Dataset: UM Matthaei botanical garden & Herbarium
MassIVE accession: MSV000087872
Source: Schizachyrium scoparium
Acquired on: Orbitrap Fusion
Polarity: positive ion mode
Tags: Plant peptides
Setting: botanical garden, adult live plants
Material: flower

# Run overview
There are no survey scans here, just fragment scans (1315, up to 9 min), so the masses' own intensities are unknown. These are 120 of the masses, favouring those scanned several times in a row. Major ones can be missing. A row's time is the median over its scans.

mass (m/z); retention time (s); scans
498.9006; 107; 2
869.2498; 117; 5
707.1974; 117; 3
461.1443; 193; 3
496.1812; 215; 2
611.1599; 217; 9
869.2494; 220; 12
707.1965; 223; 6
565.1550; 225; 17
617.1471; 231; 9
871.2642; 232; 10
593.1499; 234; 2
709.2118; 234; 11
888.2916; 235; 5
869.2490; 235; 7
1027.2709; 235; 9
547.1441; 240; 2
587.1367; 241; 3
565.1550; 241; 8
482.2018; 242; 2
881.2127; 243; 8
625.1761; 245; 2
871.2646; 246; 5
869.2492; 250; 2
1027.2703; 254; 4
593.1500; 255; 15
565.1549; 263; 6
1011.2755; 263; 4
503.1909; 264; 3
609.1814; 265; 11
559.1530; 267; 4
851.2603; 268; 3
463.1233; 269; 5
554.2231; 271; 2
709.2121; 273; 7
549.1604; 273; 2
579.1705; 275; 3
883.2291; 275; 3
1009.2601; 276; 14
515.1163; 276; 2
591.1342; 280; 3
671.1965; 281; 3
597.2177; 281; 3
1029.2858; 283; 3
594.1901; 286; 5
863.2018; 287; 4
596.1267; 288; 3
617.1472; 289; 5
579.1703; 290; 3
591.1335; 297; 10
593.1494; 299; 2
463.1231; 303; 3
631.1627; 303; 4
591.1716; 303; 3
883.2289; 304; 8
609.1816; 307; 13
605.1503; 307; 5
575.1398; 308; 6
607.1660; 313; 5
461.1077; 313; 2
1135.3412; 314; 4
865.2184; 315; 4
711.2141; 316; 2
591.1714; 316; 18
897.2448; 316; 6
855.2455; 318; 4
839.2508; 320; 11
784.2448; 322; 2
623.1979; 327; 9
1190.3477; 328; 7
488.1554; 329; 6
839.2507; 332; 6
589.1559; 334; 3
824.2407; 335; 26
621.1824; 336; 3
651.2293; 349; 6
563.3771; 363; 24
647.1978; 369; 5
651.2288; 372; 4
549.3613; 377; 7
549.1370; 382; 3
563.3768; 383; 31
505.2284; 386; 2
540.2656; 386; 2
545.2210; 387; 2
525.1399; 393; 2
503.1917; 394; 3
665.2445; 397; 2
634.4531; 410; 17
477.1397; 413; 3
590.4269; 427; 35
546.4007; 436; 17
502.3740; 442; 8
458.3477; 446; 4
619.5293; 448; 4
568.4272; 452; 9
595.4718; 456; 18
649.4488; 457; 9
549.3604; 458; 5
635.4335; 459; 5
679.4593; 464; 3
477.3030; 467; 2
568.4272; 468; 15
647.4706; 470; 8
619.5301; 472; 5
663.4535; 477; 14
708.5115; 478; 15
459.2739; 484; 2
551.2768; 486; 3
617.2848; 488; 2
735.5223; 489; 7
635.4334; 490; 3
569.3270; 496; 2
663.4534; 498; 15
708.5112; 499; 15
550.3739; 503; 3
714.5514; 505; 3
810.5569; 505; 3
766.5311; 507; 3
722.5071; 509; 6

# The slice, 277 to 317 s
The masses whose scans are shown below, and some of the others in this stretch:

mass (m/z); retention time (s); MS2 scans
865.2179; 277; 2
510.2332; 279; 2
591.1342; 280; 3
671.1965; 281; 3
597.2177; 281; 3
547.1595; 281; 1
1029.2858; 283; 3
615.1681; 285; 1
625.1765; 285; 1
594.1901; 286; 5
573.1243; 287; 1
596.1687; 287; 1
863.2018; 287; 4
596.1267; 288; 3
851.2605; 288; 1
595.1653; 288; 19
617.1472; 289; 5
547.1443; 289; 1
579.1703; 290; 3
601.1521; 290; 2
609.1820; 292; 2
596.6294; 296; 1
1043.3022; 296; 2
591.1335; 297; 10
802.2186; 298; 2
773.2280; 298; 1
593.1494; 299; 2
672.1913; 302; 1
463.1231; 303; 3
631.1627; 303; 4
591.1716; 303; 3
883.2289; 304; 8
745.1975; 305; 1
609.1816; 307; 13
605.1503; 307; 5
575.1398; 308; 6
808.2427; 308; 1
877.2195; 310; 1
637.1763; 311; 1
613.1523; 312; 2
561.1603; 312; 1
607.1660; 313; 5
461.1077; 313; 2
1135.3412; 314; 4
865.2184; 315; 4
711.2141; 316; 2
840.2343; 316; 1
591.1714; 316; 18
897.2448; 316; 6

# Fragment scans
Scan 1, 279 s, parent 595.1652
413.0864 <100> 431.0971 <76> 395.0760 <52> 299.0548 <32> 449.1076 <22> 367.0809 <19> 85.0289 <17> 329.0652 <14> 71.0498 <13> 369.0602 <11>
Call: Composition C27H31O15+; not identified further.
Annotated peaks:
71.0498 C4H7O+
85.0289 C4H5O2+
299.0548 C16H11O6+
329.0652 C17H13O7+
367.0809 C20H15O7+
369.0602 C19H13O8+
413.0864 C21H17O9+
431.0971 C21H19O10+
449.1076 C21H21O11+

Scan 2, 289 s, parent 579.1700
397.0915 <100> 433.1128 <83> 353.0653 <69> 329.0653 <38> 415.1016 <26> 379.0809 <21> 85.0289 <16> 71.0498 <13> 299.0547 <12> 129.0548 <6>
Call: [M+H]+ of C27H30O14; a weak lead is CC1OC(OC2C(c3c(O)cc4oc(-c5ccc(O)c(O)c5)cc(=O)c4c3O)OC(C)C(O)C2O)C(O)C(O)C1O or something close to it. Class: Flavonoids.
Ranked candidates for C27H30O14 [M+H]+:
0.24 CC1OC(OC2C(c3c(O)cc4oc(-c5ccc(O)c(O)c5)cc(=O)c4c3O)OC(C)C(O)C2O)C(O)C(O)C1O
0.76 not listed
Annotated peaks:
71.0498 C4H7O+
85.0289 C4H5O2+
129.0548 C6H9O3+
299.0547 C16H11O6+
329.0653 C17H13O7+
353.0653 C19H13O7+
397.0915 C21H17O8+
415.1016 C21H19O9+
433.1128 C21H21O10+

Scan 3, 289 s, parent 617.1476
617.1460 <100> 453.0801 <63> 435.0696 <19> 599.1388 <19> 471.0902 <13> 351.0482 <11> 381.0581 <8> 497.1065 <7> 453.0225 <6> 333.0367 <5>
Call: [M+Na]+ of C27H30O15; probably 2''-O-rhamnosylisoorietin, CC1OC(OC2C(c3c(O)cc4oc(-c5ccc(O)c(O)c5)cc(=O)c4c3O)OC(CO)C(O)C2O)C(O)C(O)C1O or a near isomer.
Ranked candidates for C27H30O15 [M+Na]+:
0.10 2''-O-rhamnosylisoorietin, CC1OC(OC2C(c3c(O)cc4oc(-c5ccc(O)c(O)c5)cc(=O)c4c3O)OC(CO)C(O)C2O)C(O)C(O)C1O
0.05 Orientin 2''-O-rhamnoside, CC1OC(OC2C(c3c(O)cc(O)c4c(=O)cc(-c5ccc(O)c(O)c5)oc34)OC(CO)C(O)C2O)C(O)C(O)C1O
0.85 not listed
Annotated peaks:
333.0367 C17H10NaO6+
351.0482 C17H12NaO7+
381.0581 C18H14NaO8+
435.0696 C21H16NaO9+
453.0801 C21H18NaO10+
471.0902 C21H20NaO11+
599.1388 C27H28NaO14+
617.1460 precursor

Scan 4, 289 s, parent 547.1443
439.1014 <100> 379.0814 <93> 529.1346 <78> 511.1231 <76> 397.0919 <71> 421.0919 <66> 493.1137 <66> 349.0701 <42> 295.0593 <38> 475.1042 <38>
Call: Likely formula C26H26O13 ([M+H]+, ion C26H27O13+). Class: Flavonoids.
Ranked candidates for C26H28O14 [M+H-H2O]+:
0.09 Schaftoside, O=c1cc(-c2ccc(O)cc2)oc2c(C3OCC(O)C(O)C3O)c(O)c(C3OC(CO)C(O)C(O)C3O)c(O)c12
0.04 Isoschaftoside, O=c1cc(-c2ccc(O)cc2)oc2c(C3OC(CO)C(O)C(O)C3O)c(O)c(C3OCC(O)C(O)C3O)c(O)c12
0.87 not listed
Annotated peaks:
295.0593 C17H11O5+
349.0701 C20H13O6+
379.0814 C21H15O7+
397.0919 C21H17O8+
421.0919 C23H17O8+
439.1014 C23H19O9+
475.1042 C26H19O9+
493.1137 C26H21O10+
511.1231 C26H23O11+
529.1346 C26H25O12+

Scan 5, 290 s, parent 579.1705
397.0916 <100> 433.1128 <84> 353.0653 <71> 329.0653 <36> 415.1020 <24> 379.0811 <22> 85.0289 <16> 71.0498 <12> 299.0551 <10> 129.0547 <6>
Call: [M+H]+ of C27H30O14; a weak lead is CC1OC(OC2C(c3c(O)cc4oc(-c5ccc(O)c(O)c5)cc(=O)c4c3O)OC(C)C(O)C2O)C(O)C(O)C1O or something close to it. Class: Flavonoids.
Ranked candidates for C27H30O14 [M+H]+:
0.24 CC1OC(OC2C(c3c(O)cc4oc(-c5ccc(O)c(O)c5)cc(=O)c4c3O)OC(C)C(O)C2O)C(O)C(O)C1O
0.76 not listed
Annotated peaks:
71.0498 C4H7O+
85.0289 C4H5O2+
129.0547 C6H9O3+
299.0551 C16H11O6+
329.0653 C17H13O7+
353.0653 C19H13O7+
397.0916 C21H17O8+
415.1020 C21H19O9+
433.1128 C21H21O10+

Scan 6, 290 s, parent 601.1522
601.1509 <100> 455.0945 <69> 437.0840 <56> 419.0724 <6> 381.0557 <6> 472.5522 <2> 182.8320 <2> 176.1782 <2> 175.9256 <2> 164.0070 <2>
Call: Comes out with scan 2, and the two masses fit one molecule, C27H30O14, as [M+H]+ there and [M+Na]+ here. The ion is then C27H30NaO14+.
Ranked candidates for C27H30O14 [M+Na]+:
0.06 Isovitexin 7-O-rhamnoside, CC1OC(Oc2cc3oc(-c4ccc(O)cc4)cc(=O)c3c(O)c2C2OC(CO)C(O)C(O)C2O)C(O)C(O)C1O
0.04 isovitexin 2''-O-rhamnoside, CC1OC(OC2C(c3c(O)cc4oc(-c5ccc(O)cc5)cc(=O)c4c3O)OC(CO)C(O)C2O)C(O)C(O)C1O
0.90 not listed
Annotated peaks:
419.0724 C21H16NaO8+
437.0840 C21H18NaO9+
455.0945 C21H20NaO10+
601.1509 precursor

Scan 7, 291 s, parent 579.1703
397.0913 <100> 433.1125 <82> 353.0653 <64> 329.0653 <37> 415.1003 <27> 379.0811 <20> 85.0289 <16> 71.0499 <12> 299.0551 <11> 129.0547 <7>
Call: [M+H]+ of C27H30O14; a weak lead is CC1OC(OC2C(c3c(O)cc4oc(-c5ccc(O)c(O)c5)cc(=O)c4c3O)OC(C)C(O)C2O)C(O)C(O)C1O or something close to it. Class: Flavonoids.
Ranked candidates for C27H30O14 [M+H]+:
0.24 CC1OC(OC2C(c3c(O)cc4oc(-c5ccc(O)c(O)c5)cc(=O)c4c3O)OC(C)C(O)C2O)C(O)C(O)C1O
0.76 not listed
Annotated peaks:
71.0499 C4H7O+
85.0289 C4H5O2+
129.0547 C6H9O3+
299.0551 C16H11O6+
329.0653 C17H13O7+
353.0653 C19H13O7+
397.0913 C21H17O8+
433.1125 C21H21O10+

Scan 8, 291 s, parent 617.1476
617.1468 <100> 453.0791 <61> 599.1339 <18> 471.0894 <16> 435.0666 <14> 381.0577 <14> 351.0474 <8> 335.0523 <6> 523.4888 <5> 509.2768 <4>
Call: [M+Na]+ of C27H30O15; probably 2''-O-rhamnosylisoorietin, CC1OC(OC2C(c3c(O)cc4oc(-c5ccc(O)c(O)c5)cc(=O)c4c3O)OC(CO)C(O)C2O)C(O)C(O)C1O or a near isomer.
Ranked candidates for C27H30O15 [M+Na]+:
0.10 2''-O-rhamnosylisoorietin, CC1OC(OC2C(c3c(O)cc4oc(-c5ccc(O)c(O)c5)cc(=O)c4c3O)OC(CO)C(O)C2O)C(O)C(O)C1O
0.05 Orientin 2''-O-rhamnoside, CC1OC(OC2C(c3c(O)cc(O)c4c(=O)cc(-c5ccc(O)c(O)c5)oc34)OC(CO)C(O)C2O)C(O)C(O)C1O
0.85 not listed
Annotated peaks:
335.0523 C17H12NaO6+
351.0474 C17H12NaO7+
381.0577 C18H14NaO8+
453.0791 C21H18NaO10+
471.0894 C21H20NaO11+
617.1468 precursor

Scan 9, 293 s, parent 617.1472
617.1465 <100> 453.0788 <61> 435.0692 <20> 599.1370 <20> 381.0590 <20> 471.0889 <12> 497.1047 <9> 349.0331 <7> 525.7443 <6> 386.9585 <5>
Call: [M+Na]+ of C27H30O15; probably 2''-O-rhamnosylisoorietin, CC1OC(OC2C(c3c(O)cc4oc(-c5ccc(O)c(O)c5)cc(=O)c4c3O)OC(CO)C(O)C2O)C(O)C(O)C1O or a near isomer.
Ranked candidates for C27H30O15 [M+Na]+:
0.10 2''-O-rhamnosylisoorietin, CC1OC(OC2C(c3c(O)cc4oc(-c5ccc(O)c(O)c5)cc(=O)c4c3O)OC(CO)C(O)C2O)C(O)C(O)C1O
0.05 Orientin 2''-O-rhamnoside, CC1OC(OC2C(c3c(O)cc(O)c4c(=O)cc(-c5ccc(O)c(O)c5)oc34)OC(CO)C(O)C2O)C(O)C(O)C1O
0.85 not listed
Annotated peaks:
349.0331 C17H10NaO7+
435.0692 C21H16NaO9+
453.0788 C21H18NaO10+
471.0889 C21H20NaO11+
497.1047 C23H22NaO11+
599.1370 C27H28NaO14+
617.1465 precursor

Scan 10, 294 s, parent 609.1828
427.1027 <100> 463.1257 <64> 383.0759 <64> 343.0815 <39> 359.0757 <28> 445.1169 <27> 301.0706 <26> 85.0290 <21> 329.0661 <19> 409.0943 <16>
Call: [M+H]+ of C28H32O15; a weak lead is COc1cc(-c2cc(=O)c3c(O)c(C4OC(CO)C(O)C(O)C4OC4OC(C)C(O)C(O)C4O)c(O)cc3o2)ccc1O or something close to it. Class: Flavonoids.
Annotated peaks:
85.0290 C4H5O2+
301.0706 C16H13O6+
329.0661 C17H13O7+
343.0815 C18H15O7+
359.0757 C18H15O8+
383.0759 C20H15O8+
427.1027 C22H19O9+
445.1169 C15H25O15+
463.1257 C22H23O11+

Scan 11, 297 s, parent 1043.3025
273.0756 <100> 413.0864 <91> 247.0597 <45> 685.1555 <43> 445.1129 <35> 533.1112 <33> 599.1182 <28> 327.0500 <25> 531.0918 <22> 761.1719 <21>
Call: Best ion formula, uncertain: C49H55O25+.
Annotated peaks:
247.0597 C13H11O5+
273.0756 C15H13O5+
327.0500 C17H11O7+
413.0864 C21H17O9+
445.1129 C22H21O10+
685.1555 C36H29O14+
761.1719 C38H33O17+

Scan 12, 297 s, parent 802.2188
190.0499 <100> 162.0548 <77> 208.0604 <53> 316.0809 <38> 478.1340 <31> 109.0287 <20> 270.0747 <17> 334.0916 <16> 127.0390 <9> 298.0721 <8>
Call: Best ion formula, uncertain: C37H40NO19+.
Annotated peaks:
109.0287 C6H5O2+
127.0390 C6H7O3+
162.0548 C9H8NO2+
190.0499 C10H8NO3+
208.0604 C10H10NO4+
270.0747 C12H14O7+•
298.0721 C16H12NO5+
316.0809 C16H14NO6+
334.0916 C16H16NO7+
478.1340 C22H24NO11+

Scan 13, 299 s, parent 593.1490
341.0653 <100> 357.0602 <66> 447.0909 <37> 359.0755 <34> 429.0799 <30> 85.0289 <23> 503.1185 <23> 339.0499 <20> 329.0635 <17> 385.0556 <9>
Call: Likely formula C27H28O15 ([M+H]+, ion C27H29O15+). Class: Flavonoids.
Annotated peaks:
85.0289 C4H5O2+
339.0499 C18H11O7+
341.0653 C18H13O7+
357.0602 C18H13O8+
359.0755 C18H15O8+
385.0556 C19H13O9+
429.0799 C21H17O10+
447.0909 C21H19O11+
503.1185 C24H23O12+

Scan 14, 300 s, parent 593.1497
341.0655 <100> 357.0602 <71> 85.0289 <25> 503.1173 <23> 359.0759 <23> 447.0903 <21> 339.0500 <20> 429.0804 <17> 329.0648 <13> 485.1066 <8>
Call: Likely formula C27H28O15 ([M+H]+, ion C27H29O15+). Class: Flavonoids.
Annotated peaks:
85.0289 C4H5O2+
329.0648 C17H13O7+
339.0500 C18H11O7+
341.0655 C18H13O7+
357.0602 C18H13O8+
359.0759 C18H15O8+
429.0804 C21H17O10+
447.0903 C21H19O11+
485.1066 C24H21O11+
503.1173 C24H23O12+

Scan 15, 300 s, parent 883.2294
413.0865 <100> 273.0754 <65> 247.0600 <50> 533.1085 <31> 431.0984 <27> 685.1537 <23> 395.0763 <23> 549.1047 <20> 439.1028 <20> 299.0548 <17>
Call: Best ion formula, uncertain: C42H43O21+.
Annotated peaks:
247.0600 C13H11O5+
273.0754 C15H13O5+
299.0548 C16H11O6+
395.0763 C21H15O8+
413.0865 C21H17O9+
431.0984 C21H19O10+
439.1028 C23H19O9+
533.1085 C28H21O11+
549.1047 C28H21O12+
685.1537 C36H29O14+

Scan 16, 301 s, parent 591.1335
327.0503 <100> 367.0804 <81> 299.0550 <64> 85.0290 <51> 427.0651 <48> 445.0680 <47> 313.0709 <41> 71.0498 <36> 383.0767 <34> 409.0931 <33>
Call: Likely formula C27H26O15 ([M+H]+, ion C27H27O15+).
Annotated peaks:
71.0498 C4H7O+
85.0290 C4H5O2+
299.0550 C16H11O6+
313.0709 C17H13O6+
327.0503 C17H11O7+
367.0804 C20H15O7+
383.0767 C20H15O8+
409.0931 C22H17O8+
427.0651 C21H15O10+

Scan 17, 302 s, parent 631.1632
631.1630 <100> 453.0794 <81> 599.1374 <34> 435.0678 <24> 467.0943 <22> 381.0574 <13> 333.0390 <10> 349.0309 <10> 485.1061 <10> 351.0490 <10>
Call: [M+Na]+ of C28H32O15; a weak lead is COc1cc2oc(-c3ccc(O)c(O)c3)cc(=O)c2c(O)c1C1OC(CO)C(O)C(O)C1OC1OC(C)C(O)C(O)C1O or something close to it. Class: Flavonoids.
Annotated peaks:
349.0309 C17H10NaO7+
381.0574 C18H14NaO8+
435.0678 C21H16NaO9+
453.0794 C21H18NaO10+
467.0943 C22H20NaO10+
485.1061 C22H22NaO11+
599.1374 C27H28NaO14+
631.1630 precursor

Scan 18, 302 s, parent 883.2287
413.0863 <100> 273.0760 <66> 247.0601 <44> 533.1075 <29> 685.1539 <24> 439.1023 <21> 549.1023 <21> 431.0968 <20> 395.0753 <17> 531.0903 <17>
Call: Best ion formula, uncertain: C42H43O21+.
Annotated peaks:
247.0601 C13H11O5+
273.0760 C15H13O5+
395.0753 C21H15O8+
413.0863 C21H17O9+
431.0968 C21H19O10+
439.1023 C23H19O9+
531.0903 C28H19O11+
533.1075 C28H21O11+
549.1023 C28H21O12+
685.1539 C36H29O14+

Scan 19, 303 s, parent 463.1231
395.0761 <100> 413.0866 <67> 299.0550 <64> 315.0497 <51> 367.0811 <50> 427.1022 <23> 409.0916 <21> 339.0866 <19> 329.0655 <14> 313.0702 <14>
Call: Composition C22H23O11+; not identified further.
Annotated peaks:
299.0550 C16H11O6+
313.0702 C17H13O6+
315.0497 C16H11O7+
329.0655 C17H13O7+
339.0866 C19H15O6+
367.0811 C20H15O7+
395.0761 C21H15O8+
409.0916 C22H17O8+
413.0866 C21H17O9+
427.1022 C22H19O9+

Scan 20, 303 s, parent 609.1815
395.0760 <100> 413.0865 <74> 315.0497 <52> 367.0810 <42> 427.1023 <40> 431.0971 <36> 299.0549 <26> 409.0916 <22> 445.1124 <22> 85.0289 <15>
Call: Elutes with scan 17, and the two masses fit one molecule, C28H32O15, as [M+Na]+ there and [M+H]+ here. That would make the ion C28H33O15+.
Annotated peaks:
85.0289 C4H5O2+
299.0549 C16H11O6+
315.0497 C16H11O7+
367.0810 C20H15O7+
413.0865 C21H17O9+
427.1023 C22H19O9+
431.0971 C21H19O10+
445.1124 C22H21O10+

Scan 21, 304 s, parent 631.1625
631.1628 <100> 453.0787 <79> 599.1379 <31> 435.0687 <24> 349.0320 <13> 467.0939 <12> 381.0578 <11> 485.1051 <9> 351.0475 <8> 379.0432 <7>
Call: [M+Na]+ of C28H32O15; a weak lead is COc1cc2oc(-c3ccc(O)c(O)c3)cc(=O)c2c(O)c1C1OC(CO)C(O)C(O)C1OC1OC(C)C(O)C(O)C1O or something close to it. Class: Flavonoids.
Annotated peaks:
349.0320 C17H10NaO7+
351.0475 C17H12NaO7+
379.0432 C18H12NaO8+
381.0578 C18H14NaO8+
435.0687 C21H16NaO9+
453.0787 C21H18NaO10+
467.0939 C22H20NaO10+
485.1051 C22H22NaO11+
599.1379 C27H28NaO14+
631.1628 precursor

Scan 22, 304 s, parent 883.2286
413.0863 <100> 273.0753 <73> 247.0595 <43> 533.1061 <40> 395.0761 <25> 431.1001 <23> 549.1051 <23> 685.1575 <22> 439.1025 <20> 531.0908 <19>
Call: Best ion formula, uncertain: C42H43O21+.
Annotated peaks:
247.0595 C13H11O5+
273.0753 C15H13O5+
395.0761 C21H15O8+
413.0863 C21H17O9+
439.1025 C23H19O9+
531.0908 C28H19O11+
533.1061 C28H21O11+
549.1051 C28H21O12+
685.1575 C36H29O14+

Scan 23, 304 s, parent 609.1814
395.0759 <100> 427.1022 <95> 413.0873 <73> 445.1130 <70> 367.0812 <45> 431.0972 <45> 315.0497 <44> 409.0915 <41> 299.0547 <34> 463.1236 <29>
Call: Elutes with scan 17, and the two masses fit one molecule, C28H32O15, as [M+Na]+ there and [M+H]+ here. That would make the ion C28H33O15+.
Annotated peaks:
299.0547 C16H11O6+
315.0497 C16H11O7+
367.0812 C20H15O7+
413.0873 C21H17O9+
427.1022 C22H19O9+
431.0972 C21H19O10+
445.1130 C22H21O10+
463.1236 C22H23O11+

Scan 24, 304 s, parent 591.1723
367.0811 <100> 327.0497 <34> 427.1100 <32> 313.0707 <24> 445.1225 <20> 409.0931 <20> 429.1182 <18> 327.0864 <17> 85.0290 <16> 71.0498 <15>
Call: [M+H]+ of C28H30O14; a weak lead is 3'-O-Methylmaysin, COc1cc(-c2cc(=O)c3c(O)c(C4OC(C)C(=O)C(O)C4OC4OC(C)C(O)C(O)C4O)c(O)cc3o2)ccc1O or something close to it. Class: Flavonoids.
Annotated peaks:
71.0498 C4H7O+
85.0290 C4H5O2+
313.0707 C17H13O6+
327.0497 C17H11O7+
327.0864 C18H15O6+
367.0811 C20H15O7+
409.0931 C22H17O8+
427.1100 C15H23O14+
429.1182 C22H21O9+

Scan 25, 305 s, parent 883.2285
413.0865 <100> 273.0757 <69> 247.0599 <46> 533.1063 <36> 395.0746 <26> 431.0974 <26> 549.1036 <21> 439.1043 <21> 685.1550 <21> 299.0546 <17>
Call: Best ion formula, uncertain: C42H43O21+.
Annotated peaks:
247.0599 C13H11O5+
273.0757 C15H13O5+
299.0546 C16H11O6+
395.0746 C21H15O8+
413.0865 C21H17O9+
431.0974 C21H19O10+
439.1043 C23H19O9+
533.1063 C28H21O11+
549.1036 C28H21O12+
685.1550 C36H29O14+

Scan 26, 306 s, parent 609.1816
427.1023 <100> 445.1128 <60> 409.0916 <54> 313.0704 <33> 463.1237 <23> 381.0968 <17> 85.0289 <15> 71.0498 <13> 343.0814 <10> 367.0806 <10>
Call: Comes out with scan 17, and the two masses fit one molecule, C28H32O15, as [M+Na]+ there and [M+H]+ here. [M+H]+ of C28H32O15; a weak lead is COc1cc2oc(-c3ccc(O)c(O)c3)cc(=O)c2c(O)c1C1OC(CO)C(O)C(O)C1OC1OC(C)C(O)C(O)C1O or something close to it. Class: Flavonoids.
Annotated peaks:
71.0498 C4H7O+
85.0289 C4H5O2+
313.0704 C17H13O6+
343.0814 C18H15O7+
367.0806 C20H15O7+
381.0968 C21H17O7+
427.1023 C22H19O9+
445.1128 C22H21O10+
463.1237 C22H23O11+

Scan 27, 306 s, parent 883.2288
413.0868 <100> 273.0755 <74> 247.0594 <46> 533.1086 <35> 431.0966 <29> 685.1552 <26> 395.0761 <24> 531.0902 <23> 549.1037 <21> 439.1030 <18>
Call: Best ion formula, uncertain: C42H43O21+.
Annotated peaks:
247.0594 C13H11O5+
273.0755 C15H13O5+
395.0761 C21H15O8+
413.0868 C21H17O9+
431.0966 C21H19O10+
439.1030 C23H19O9+
531.0902 C28H19O11+
533.1086 C28H21O11+
549.1037 C28H21O12+
685.1552 C36H29O14+

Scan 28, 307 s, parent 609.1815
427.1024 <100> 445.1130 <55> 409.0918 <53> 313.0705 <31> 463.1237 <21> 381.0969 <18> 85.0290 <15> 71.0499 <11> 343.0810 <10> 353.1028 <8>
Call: Comes out with scan 17, and together they fit one molecule, C28H32O15, as [M+Na]+ there and [M+H]+ here. [M+H]+ of C28H32O15; a weak lead is COc1cc2oc(-c3ccc(O)c(O)c3)cc(=O)c2c(O)c1C1OC(CO)C(O)C(O)C1OC1OC(C)C(O)C(O)C1O or something close to it.
Annotated peaks:
71.0499 C4H7O+
85.0290 C4H5O2+
313.0705 C17H13O6+
343.0810 C18H15O7+
353.1028 C20H17O6+
381.0969 C21H17O7+
427.1024 C22H19O9+
445.1130 C22H21O10+
463.1237 C22H23O11+

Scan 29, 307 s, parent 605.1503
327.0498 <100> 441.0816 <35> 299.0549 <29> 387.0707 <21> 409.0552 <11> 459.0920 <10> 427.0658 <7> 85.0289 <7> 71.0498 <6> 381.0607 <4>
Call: Likely formula C28H28O15 ([M+H]+, ion C28H29O15+).
Ranked candidates for C28H28O15 [M+H]+:
0.44 8-demethyl-8-rhamnosyl-tetracenomycin C, COC(=O)c1c(OC2OC(C)C(O)C(O)C2O)cc2cc3c(c(O)c2c1C)C(=O)C1(O)C(=O)C=C(OC)C(O)C1(O)C3=O
0.56 not listed
Annotated peaks:
71.0498 C4H7O+
85.0289 C4H5O2+
299.0549 C16H11O6+
327.0498 C17H11O7+
381.0607 C20H13O8+
387.0707 C19H15O9+
409.0552 C21H13O9+
427.0658 C21H15O10+
441.0816 C22H17O10+
459.0920 C22H19O11+

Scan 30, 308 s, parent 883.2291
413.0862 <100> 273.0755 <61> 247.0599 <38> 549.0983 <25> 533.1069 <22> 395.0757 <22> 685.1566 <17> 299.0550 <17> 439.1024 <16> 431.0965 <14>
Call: Best ion formula, uncertain: C42H43O21+.
Annotated peaks:
247.0599 C13H11O5+
273.0755 C15H13O5+
299.0550 C16H11O6+
395.0757 C21H15O8+
413.0862 C21H17O9+
431.0965 C21H19O10+
439.1024 C23H19O9+
533.1069 C28H21O11+
685.1566 C36H29O14+

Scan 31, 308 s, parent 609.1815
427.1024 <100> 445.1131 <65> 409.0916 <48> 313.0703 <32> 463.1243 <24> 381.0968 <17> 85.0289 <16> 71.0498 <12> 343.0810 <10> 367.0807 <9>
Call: Elutes with scan 17, and the two masses fit one molecule, C28H32O15, as [M+Na]+ there and [M+H]+ here. [M+H]+ of C28H32O15; a weak lead is COc1cc2oc(-c3ccc(O)c(O)c3)cc(=O)c2c(O)c1C1OC(CO)C(O)C(O)C1OC1OC(C)C(O)C(O)C1O or something close to it.
Annotated peaks:
71.0498 C4H7O+
85.0289 C4H5O2+
313.0703 C17H13O6+
343.0810 C18H15O7+
367.0807 C20H15O7+
381.0968 C21H17O7+
427.1024 C22H19O9+
445.1131 C22H21O10+
463.1243 C22H23O11+

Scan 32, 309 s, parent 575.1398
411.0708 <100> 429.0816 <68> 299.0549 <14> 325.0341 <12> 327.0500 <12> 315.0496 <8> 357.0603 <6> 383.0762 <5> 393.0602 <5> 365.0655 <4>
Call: Likely formula C27H26O14 ([M+H]+, ion C27H27O14+). Class: Flavonoids.
Annotated peaks:
299.0549 C16H11O6+
315.0496 C16H11O7+
325.0341 C17H9O7+
327.0500 C17H11O7+
357.0603 C18H13O8+
365.0655 C20H13O7+
383.0762 C20H15O8+
393.0602 C21H13O8+
411.0708 C21H15O9+
429.0816 C21H17O10+

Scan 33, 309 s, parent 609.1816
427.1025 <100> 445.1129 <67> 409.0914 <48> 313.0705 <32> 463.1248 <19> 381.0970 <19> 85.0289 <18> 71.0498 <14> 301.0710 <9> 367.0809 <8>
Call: Elutes with scan 17, and together they fit one molecule, C28H32O15, as [M+Na]+ there and [M+H]+ here. [M+H]+ of C28H32O15; a weak lead is COc1cc2oc(-c3ccc(O)c(O)c3)cc(=O)c2c(O)c1C1OC(CO)C(O)C(O)C1OC1OC(C)C(O)C(O)C1O or something close to it. Class: Flavonoids.
Annotated peaks:
71.0498 C4H7O+
85.0289 C4H5O2+
301.0710 C16H13O6+
313.0705 C17H13O6+
367.0809 C20H15O7+
381.0970 C21H17O7+
427.1025 C22H19O9+
445.1129 C22H21O10+
463.1248 C22H23O11+

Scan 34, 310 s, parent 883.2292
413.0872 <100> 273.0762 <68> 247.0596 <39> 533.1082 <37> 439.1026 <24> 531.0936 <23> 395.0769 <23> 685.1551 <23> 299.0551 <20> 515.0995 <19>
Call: Best ion formula, uncertain: C42H43O21+.
Annotated peaks:
247.0596 C13H11O5+
273.0762 C15H13O5+
299.0551 C16H11O6+
395.0769 C21H15O8+
413.0872 C21H17O9+
439.1026 C23H19O9+
515.0995 C28H19O10+
531.0936 C28H19O11+
533.1082 C28H21O11+
685.1551 C36H29O14+

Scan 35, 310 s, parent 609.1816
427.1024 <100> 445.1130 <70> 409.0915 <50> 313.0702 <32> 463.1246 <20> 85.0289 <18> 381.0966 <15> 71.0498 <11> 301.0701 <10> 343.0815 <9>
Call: Appears at about the same time as scan 17, and together they fit one molecule, C28H32O15, as [M+Na]+ there and [M+H]+ here. [M+H]+ of C28H32O15; a weak lead is COc1cc2oc(-c3ccc(O)c(O)c3)cc(=O)c2c(O)c1C1OC(CO)C(O)C(O)C1OC1OC(C)C(O)C(O)C1O or something close to it. Class: Flavonoids.
Annotated peaks:
71.0498 C4H7O+
85.0289 C4H5O2+
301.0701 C16H13O6+
313.0702 C17H13O6+
343.0815 C18H15O7+
381.0966 C21H17O7+
427.1024 C22H19O9+
445.1130 C22H21O10+
463.1246 C22H23O11+

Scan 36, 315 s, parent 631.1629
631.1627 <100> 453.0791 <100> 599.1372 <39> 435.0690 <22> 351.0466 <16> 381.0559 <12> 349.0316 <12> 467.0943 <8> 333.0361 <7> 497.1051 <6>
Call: [M+Na]+ of C28H32O15; a weak lead is COc1cc2oc(-c3ccc(O)c(O)c3)cc(=O)c2c(O)c1C1OC(CO)C(O)C(O)C1OC1OC(C)C(O)C(O)C1O or something close to it. Class: Flavonoids.
Annotated peaks:
333.0361 C17H10NaO6+
349.0316 C17H10NaO7+
351.0466 C17H12NaO7+
435.0690 C21H16NaO9+
453.0791 C21H18NaO10+
467.0943 C22H20NaO10+
497.1051 C23H22NaO11+
599.1372 C27H28NaO14+
631.1627 precursor

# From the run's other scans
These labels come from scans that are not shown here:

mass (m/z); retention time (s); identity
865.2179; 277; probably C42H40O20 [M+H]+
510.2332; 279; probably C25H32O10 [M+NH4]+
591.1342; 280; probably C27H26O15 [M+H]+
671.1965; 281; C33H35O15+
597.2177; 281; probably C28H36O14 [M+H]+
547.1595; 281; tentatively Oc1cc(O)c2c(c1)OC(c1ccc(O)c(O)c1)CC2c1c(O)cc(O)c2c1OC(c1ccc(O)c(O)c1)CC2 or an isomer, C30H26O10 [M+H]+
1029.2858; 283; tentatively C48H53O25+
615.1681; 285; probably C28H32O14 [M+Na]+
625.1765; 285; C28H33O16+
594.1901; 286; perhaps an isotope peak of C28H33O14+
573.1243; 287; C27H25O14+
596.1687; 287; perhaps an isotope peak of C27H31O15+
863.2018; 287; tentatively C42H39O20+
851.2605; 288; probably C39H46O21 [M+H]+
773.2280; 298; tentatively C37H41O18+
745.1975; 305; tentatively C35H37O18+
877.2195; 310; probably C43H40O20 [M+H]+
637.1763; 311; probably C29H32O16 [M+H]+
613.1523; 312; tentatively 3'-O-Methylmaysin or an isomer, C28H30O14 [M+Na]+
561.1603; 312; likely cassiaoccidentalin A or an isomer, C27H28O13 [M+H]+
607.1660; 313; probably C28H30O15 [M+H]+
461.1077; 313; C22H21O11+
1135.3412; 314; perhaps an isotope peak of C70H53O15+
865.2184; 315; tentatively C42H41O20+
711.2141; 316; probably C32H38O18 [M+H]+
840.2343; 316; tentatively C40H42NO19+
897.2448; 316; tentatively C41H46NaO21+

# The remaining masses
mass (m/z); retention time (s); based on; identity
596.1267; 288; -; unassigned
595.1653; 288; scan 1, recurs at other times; C27H31O15+ (perhaps background, or a peak's tail)
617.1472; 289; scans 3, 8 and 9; likely 2''-O-rhamnosylisoorietin or an isomer, C27H30O15 [M+Na]+
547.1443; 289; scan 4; probably C26H26O13 [M+H]+
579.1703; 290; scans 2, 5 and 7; tentatively CC1OC(OC2C(c3c(O)cc4oc(-c5ccc(O)c(O)c5)cc(=O)c4c3O)OC(C)C(O)C2O)C(O)C(O)C1O or an isomer, C27H30O14 [M+H]+
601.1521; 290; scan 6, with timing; probably [M+Na]+ of the molecule that gives 579.1703 (C27H30O14)
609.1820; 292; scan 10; tentatively COc1cc(-c2cc(=O)c3c(O)c(C4OC(CO)C(O)C(O)C4OC4OC(C)C(O)C(O)C4O)c(O)cc3o2)ccc1O or an isomer, C28H32O15 [M+H]+
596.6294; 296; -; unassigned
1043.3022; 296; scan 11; tentatively C49H55O25+
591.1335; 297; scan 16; probably C27H26O15 [M+H]+
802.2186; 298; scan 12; tentatively C37H40NO19+
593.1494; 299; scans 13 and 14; probably C27H28O15 [M+H]+
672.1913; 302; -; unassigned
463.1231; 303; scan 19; C22H23O11+
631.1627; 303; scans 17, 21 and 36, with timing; probably [M+Na]+ of the molecule that gives 609.1816 (C28H32O15)
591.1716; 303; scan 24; tentatively 3'-O-Methylmaysin or an isomer, C28H30O14 [M+H]+
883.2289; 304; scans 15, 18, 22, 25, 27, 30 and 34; tentatively C42H43O21+
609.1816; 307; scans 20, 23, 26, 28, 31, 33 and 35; tentatively COc1cc2oc(-c3ccc(O)c(O)c3)cc(=O)c2c(O)c1C1OC(CO)C(O)C(O)C1OC1OC(C)C(O)C(O)C1O or an isomer, C28H32O15 [M+H]+
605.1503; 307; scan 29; probably C28H28O15 [M+H]+
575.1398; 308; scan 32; probably C27H26O14 [M+H]+
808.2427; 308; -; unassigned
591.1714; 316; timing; probably [M+H]+ of the molecule that gives 613.1523 (tentatively 3'-O-Methylmaysin or an isomer)

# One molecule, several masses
- At 290 s, 2 masses probably come from one molecule, tentatively CC1OC(OC2C(c3c(O)cc4oc(-c5ccc(O)c(O)c5)cc(=O)c4c3O)OC(C)C(O)C2O)C(O)C(O)C1O or an isomer (C27H30O14): 579.1703 [M+H]+ and 601.1521 [M+Na]+.
- At 307 s, 2 masses probably come from one molecule, tentatively COc1cc2oc(-c3ccc(O)c(O)c3)cc(=O)c2c(O)c1C1OC(CO)C(O)C(O)C1OC1OC(C)C(O)C(O)C1O or an isomer (C28H32O15): 609.1816 [M+H]+ and 631.1627 [M+Na]+.
- At 312 s, 2 masses probably come from one molecule, tentatively 3'-O-Methylmaysin or an isomer (C28H30O14): 613.1523 [M+Na]+ and 591.1714 [M+H]+.